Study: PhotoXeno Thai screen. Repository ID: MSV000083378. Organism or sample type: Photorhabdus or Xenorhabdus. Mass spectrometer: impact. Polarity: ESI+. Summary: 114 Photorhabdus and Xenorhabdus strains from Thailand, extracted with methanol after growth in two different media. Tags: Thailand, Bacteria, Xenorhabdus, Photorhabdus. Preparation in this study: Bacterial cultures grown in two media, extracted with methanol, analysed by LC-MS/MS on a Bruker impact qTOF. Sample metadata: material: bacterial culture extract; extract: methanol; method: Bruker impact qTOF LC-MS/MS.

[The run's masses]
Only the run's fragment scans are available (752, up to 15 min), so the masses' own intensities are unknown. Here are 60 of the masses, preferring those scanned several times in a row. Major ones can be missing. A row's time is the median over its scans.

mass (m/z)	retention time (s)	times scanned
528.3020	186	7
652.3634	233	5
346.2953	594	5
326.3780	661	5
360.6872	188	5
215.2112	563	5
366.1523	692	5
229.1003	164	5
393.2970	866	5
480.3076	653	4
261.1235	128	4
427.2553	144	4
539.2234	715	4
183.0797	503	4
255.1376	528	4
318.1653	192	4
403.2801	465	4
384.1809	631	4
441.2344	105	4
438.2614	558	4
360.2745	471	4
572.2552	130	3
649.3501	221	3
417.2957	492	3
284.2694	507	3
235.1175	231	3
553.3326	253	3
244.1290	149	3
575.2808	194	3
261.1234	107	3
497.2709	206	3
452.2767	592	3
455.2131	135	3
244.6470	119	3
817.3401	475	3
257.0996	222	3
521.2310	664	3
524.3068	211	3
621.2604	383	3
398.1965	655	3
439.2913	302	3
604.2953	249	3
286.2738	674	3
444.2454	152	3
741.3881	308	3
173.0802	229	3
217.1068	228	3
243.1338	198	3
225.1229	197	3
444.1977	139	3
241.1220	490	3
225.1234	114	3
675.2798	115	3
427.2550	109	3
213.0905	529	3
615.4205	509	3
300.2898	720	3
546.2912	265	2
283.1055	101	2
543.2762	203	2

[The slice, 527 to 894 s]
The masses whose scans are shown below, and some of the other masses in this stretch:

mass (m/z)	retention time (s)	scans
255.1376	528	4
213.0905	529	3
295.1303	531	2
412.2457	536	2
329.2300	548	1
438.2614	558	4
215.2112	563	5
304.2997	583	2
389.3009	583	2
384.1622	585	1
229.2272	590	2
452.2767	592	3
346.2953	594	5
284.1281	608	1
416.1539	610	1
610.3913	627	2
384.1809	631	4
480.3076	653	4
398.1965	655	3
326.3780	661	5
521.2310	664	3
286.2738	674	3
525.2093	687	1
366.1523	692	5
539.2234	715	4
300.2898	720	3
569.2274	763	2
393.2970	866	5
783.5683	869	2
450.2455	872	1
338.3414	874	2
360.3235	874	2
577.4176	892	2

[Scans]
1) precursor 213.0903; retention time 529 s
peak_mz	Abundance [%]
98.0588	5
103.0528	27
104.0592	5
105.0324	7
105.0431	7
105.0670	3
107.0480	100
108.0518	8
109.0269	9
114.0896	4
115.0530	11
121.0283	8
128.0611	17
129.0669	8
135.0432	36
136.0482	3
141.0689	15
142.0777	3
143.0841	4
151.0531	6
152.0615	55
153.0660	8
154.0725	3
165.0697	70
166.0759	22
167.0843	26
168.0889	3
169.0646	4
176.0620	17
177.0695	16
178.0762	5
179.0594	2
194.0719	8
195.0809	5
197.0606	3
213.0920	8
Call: Ion formula C14H13O2+; adduct and structure open. (p = 1.00).
Peak formulas, by exact mass:
- m/z 103.0528 C8H7+
- m/z 105.0324 C7H5O+
- m/z 107.0480 C7H7O+
- m/z 109.0269 C6H5O2+
- m/z 115.0530 C9H7+ (loss of C5H6O2)
- m/z 121.0283 C7H5O2+ (loss of C7H8)
- m/z 135.0432 C8H7O2+ (loss of C6H6)
- m/z 141.0689 C11H9+ (loss of C3H4O2)
- m/z 151.0531 C12H7+ (loss of C2H6O2)
- m/z 165.0697 C13H9+ (loss of CH4O2)
- m/z 167.0843 C13H11+ (loss of CH2O2)
- m/z 177.0695 C14H9+ (loss of 2 H2O)
- m/z 195.0809 C14H11O+ (loss of H2O)
- m/z 213.0920 C14H13O2+ (precursor)

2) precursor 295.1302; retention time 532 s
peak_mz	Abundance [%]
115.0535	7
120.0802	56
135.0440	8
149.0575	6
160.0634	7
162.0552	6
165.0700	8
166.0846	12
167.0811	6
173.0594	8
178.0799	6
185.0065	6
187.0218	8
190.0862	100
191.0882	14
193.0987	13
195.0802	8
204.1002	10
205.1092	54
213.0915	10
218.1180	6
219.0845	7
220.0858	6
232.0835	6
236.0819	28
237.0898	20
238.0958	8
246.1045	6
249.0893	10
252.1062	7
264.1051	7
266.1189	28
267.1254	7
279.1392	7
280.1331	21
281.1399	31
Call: Ion C14H19N2O5+, likely [M+H]+ of C14H18N2O5; structure open. (p = 0.94). Likely class: Carboxylic acids and derivatives.
Peak formulas, by exact mass:
- m/z 115.0535 C9H7+
- m/z 135.0440 C8H7O2+
- m/z 149.0575 C9H9O2+
- m/z 162.0552 C9H8NO2+
- m/z 165.0700 C13H9+
- m/z 166.0846 C9H12NO2+
- m/z 167.0811 C8H11N2O2+
- m/z 173.0594 C11H9O2+
- m/z 190.0862 C11H12NO2+
- m/z 204.1002 C12H14NO2+ (loss of C2H5NO3)
- m/z 218.1180 C13H16NO2+ (loss of CH3NO3)

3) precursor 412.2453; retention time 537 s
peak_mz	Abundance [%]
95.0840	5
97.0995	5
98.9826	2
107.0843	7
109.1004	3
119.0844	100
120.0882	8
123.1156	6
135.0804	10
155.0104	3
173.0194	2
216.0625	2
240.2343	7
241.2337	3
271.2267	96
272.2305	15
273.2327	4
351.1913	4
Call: Level 3: LPE 13:0 | C18H38NO7P | [M+H]+.
Peak formulas, by exact mass:
- m/z 95.0840 C7H11+
- m/z 97.0995 C7H13+
- m/z 107.0843 C8H11+
- m/z 119.0844 C9H11+
- m/z 123.1156 C9H15+
- m/z 135.0804 C9H11O+
- m/z 271.2267 C16H31O3+
- m/z 351.1913 C16H32O6P+ (loss of C2H7NO)

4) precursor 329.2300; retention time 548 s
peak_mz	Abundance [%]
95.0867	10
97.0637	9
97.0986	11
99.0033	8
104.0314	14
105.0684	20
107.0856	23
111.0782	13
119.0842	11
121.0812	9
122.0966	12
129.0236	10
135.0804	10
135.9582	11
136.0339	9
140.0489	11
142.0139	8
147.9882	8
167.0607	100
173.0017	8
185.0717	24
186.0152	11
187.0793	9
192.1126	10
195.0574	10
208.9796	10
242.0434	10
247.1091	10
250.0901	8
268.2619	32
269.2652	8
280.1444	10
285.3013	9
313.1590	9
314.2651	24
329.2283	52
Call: By mass alone: 122.0966 C8H12N+, 107.0856 C8H11+, 95.0867 C7H11+.

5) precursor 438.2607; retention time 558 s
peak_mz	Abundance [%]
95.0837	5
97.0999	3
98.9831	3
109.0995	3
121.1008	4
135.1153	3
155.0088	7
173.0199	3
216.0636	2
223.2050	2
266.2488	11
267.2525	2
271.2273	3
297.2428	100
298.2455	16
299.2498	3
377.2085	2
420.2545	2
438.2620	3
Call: LPE 15:1, C20H40NO7P, [M+H]+; lysophosphatidylethanolamine by its class-specific fragments.
Peak formulas, by exact mass:
- m/z 95.0837 C7H11+
- m/z 155.0088 C3H8O5P+
- m/z 266.2488 C17H32NO+
- m/z 297.2428 C18H33O3+
- m/z 438.2620 C20H41NO7P+ (precursor)

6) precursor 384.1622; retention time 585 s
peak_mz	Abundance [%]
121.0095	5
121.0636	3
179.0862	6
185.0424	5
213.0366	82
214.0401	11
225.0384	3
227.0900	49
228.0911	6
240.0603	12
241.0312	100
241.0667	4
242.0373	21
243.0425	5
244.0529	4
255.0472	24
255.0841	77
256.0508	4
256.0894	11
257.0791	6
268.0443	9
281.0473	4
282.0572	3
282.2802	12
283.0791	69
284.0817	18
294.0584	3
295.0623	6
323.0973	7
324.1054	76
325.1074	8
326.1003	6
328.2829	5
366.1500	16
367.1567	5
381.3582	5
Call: Candidate ion formulas, none certain: C22H26NO3S+, score 0.16. Losses from the precursor: H2O to 366.1500.

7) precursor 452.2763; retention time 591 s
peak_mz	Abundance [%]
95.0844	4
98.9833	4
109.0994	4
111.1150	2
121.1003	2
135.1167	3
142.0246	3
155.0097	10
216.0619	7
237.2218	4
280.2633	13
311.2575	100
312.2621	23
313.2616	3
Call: Level 3: LPE 16:1 | C21H42NO7P | [M+H]+.
Peak formulas, by exact mass:
- m/z 98.9833 H4O4P+
- m/z 109.0994 C8H13+
- m/z 155.0097 C3H8O5P+
- m/z 280.2633 C18H34NO+
- m/z 311.2575 C19H35O3+

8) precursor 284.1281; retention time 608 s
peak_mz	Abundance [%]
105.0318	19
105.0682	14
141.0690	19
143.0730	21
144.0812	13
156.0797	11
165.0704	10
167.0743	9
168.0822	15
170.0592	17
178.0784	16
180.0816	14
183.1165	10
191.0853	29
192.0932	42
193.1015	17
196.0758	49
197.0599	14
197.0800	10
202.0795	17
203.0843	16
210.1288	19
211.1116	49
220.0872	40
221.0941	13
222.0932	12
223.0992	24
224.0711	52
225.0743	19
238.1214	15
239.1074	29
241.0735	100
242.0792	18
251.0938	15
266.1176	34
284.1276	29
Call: C17H18NO3+ fits the precursor's mass; [M+H]+ of C17H17NO3. Structure not assigned.
Peak formulas, by exact mass:
- m/z 105.0318 C7H5O+
- m/z 105.0682 C8H9+
- m/z 141.0690 C11H9+
- m/z 144.0812 C10H10N+
- m/z 156.0797 C11H10N+
- m/z 165.0704 C13H9+
- m/z 170.0592 C11H8NO+
- m/z 180.0816 C13H10N+
- m/z 183.1165 C14H15+
- m/z 191.0853 C15H11+ (loss of C2H7NO3)
- m/z 193.1015 C15H13+ (loss of C2H5NO3)
- m/z 196.0758 C13H10NO+ (loss of C4H8O2)
- m/z 197.0599 C13H9O2+ (loss of C4H9NO)
- m/z 203.0843 C16H11+
- m/z 210.1288 C15H16N+ (loss of C2H2O3)
- m/z 211.1116 C15H15O+ (loss of C2H3NO2)
- m/z 221.0941 C16H13O+ (loss of CH5NO2)
- m/z 224.0711 C14H10NO2+ (loss of C3H8O)
- m/z 238.1214 C16H16NO+ (loss of CH2O2)
- m/z 239.1074 C16H15O2+ (loss of CH3NO)
- m/z 266.1176 C17H16NO2+ (loss of H2O)
- m/z 284.1276 C17H18NO3+ (precursor)

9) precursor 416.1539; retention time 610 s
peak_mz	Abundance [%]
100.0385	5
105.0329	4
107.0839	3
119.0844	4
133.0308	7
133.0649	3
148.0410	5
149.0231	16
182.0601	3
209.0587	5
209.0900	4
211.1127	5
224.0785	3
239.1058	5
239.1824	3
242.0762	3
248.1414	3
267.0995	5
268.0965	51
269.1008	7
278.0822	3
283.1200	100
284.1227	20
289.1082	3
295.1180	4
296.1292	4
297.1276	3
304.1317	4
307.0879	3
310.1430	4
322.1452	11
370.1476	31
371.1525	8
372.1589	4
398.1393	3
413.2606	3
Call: Ion C22H26NO5S+, likely [M+H]+ of C22H25NO5S; structure open. (p = 0.91). Likely class: Carboxylic acids and derivatives.
Peak formulas, by exact mass:
- m/z 100.0385 C4H6NO2+
- m/z 133.0308 C5H9O2S+
- m/z 148.0410 C5H10NO2S+
- m/z 149.0231 C8H5O3+
- m/z 209.0587 C14H9O2+
- m/z 267.0995 C17H15O3+
- m/z 370.1476 C21H24NO3S+ (loss of CH2O2)
- m/z 372.1589 C21H26NO3S+ (loss of CO2)

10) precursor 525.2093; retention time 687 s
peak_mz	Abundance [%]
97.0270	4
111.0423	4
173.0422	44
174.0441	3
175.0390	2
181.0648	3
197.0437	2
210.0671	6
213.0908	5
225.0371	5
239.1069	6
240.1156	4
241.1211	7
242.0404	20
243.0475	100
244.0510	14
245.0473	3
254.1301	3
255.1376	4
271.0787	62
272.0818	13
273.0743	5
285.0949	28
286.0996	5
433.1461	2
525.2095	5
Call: Candidate ion formulas, none certain: C29H33O9+, score 0.27.

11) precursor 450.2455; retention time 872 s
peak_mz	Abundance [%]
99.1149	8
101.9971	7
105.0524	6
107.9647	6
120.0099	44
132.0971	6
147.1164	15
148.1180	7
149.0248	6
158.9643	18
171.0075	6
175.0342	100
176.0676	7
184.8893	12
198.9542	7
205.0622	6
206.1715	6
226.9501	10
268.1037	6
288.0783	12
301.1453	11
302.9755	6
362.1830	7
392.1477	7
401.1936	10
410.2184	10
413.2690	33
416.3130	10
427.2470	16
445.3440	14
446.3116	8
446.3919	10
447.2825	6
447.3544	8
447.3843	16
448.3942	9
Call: By mass alone: 147.1164 C11H15+, 105.0524 C4H9O3+, 99.1149 C7H15+.

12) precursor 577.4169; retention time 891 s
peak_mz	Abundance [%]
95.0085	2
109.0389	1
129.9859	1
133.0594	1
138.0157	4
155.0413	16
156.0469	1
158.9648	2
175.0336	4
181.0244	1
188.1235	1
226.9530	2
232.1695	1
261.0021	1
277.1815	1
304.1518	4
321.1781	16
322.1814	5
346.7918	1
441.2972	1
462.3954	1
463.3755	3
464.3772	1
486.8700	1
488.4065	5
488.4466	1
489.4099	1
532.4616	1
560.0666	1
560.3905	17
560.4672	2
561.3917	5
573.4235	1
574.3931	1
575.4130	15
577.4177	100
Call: Ion C31H58N2NaO6+, likely [M+Na]+ of C31H58N2O6; structure open. (p = 0.75).
Peak formulas, by exact mass:
- m/z 95.0085 C3H4NaO2+
- m/z 109.0389 C5H5N2O+
- m/z 133.0594 C4H9N2O3+
- m/z 138.0157 C4H5NNaO3+
- m/z 155.0413 C4H8N2NaO3+
- m/z 232.1695 C15H22NO+
- m/z 321.1781 C15H26N2NaO4+
- m/z 441.2972 C23H41N2O6+
- m/z 462.3954 C29H52NO3+
- m/z 560.3905 C31H55NNaO6+ (loss of NH3)
- m/z 577.4177 C31H58N2NaO6+ (precursor)

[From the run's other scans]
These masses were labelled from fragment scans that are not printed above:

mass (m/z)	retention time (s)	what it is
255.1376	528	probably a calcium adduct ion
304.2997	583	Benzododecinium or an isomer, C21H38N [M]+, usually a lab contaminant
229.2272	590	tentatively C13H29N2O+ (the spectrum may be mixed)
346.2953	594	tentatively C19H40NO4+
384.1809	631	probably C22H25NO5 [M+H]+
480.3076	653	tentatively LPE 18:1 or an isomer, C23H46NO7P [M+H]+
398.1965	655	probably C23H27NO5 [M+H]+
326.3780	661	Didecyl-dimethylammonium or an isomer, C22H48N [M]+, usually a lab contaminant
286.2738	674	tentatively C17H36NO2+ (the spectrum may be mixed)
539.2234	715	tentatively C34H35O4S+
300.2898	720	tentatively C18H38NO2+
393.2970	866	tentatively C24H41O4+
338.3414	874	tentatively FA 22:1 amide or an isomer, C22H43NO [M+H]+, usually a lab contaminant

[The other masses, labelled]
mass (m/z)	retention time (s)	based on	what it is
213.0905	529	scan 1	C14H13O2+
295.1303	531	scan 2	probably C14H18N2O5 [M+H]+
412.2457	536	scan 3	LPE 13:0, C18H38NO7P [M+H]+
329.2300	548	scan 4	not assigned
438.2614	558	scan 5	LPE 15:1, C20H40NO7P [M+H]+
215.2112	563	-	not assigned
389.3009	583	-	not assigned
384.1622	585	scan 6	not assigned
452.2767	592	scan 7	LPE 16:1, C21H42NO7P [M+H]+
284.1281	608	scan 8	probably C17H17NO3 [M+H]+
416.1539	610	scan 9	probably C22H25NO5S [M+H]+
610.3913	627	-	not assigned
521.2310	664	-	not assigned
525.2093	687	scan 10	not assigned
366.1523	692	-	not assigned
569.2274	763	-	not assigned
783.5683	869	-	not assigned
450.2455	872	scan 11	not assigned
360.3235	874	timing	probably [M+Na]+ of the molecule that gives 338.3414 (tentatively FA 22:1 amide or an isomer), usually a lab contaminant
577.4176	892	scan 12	probably C31H58N2O6 [M+Na]+

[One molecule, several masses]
- At 874 s, 2 masses probably come from one molecule, tentatively FA 22:1 amide or an isomer (C22H43NO), usually a lab contaminant: 338.3414 [M+H]+ and 360.3235 [M+Na]+.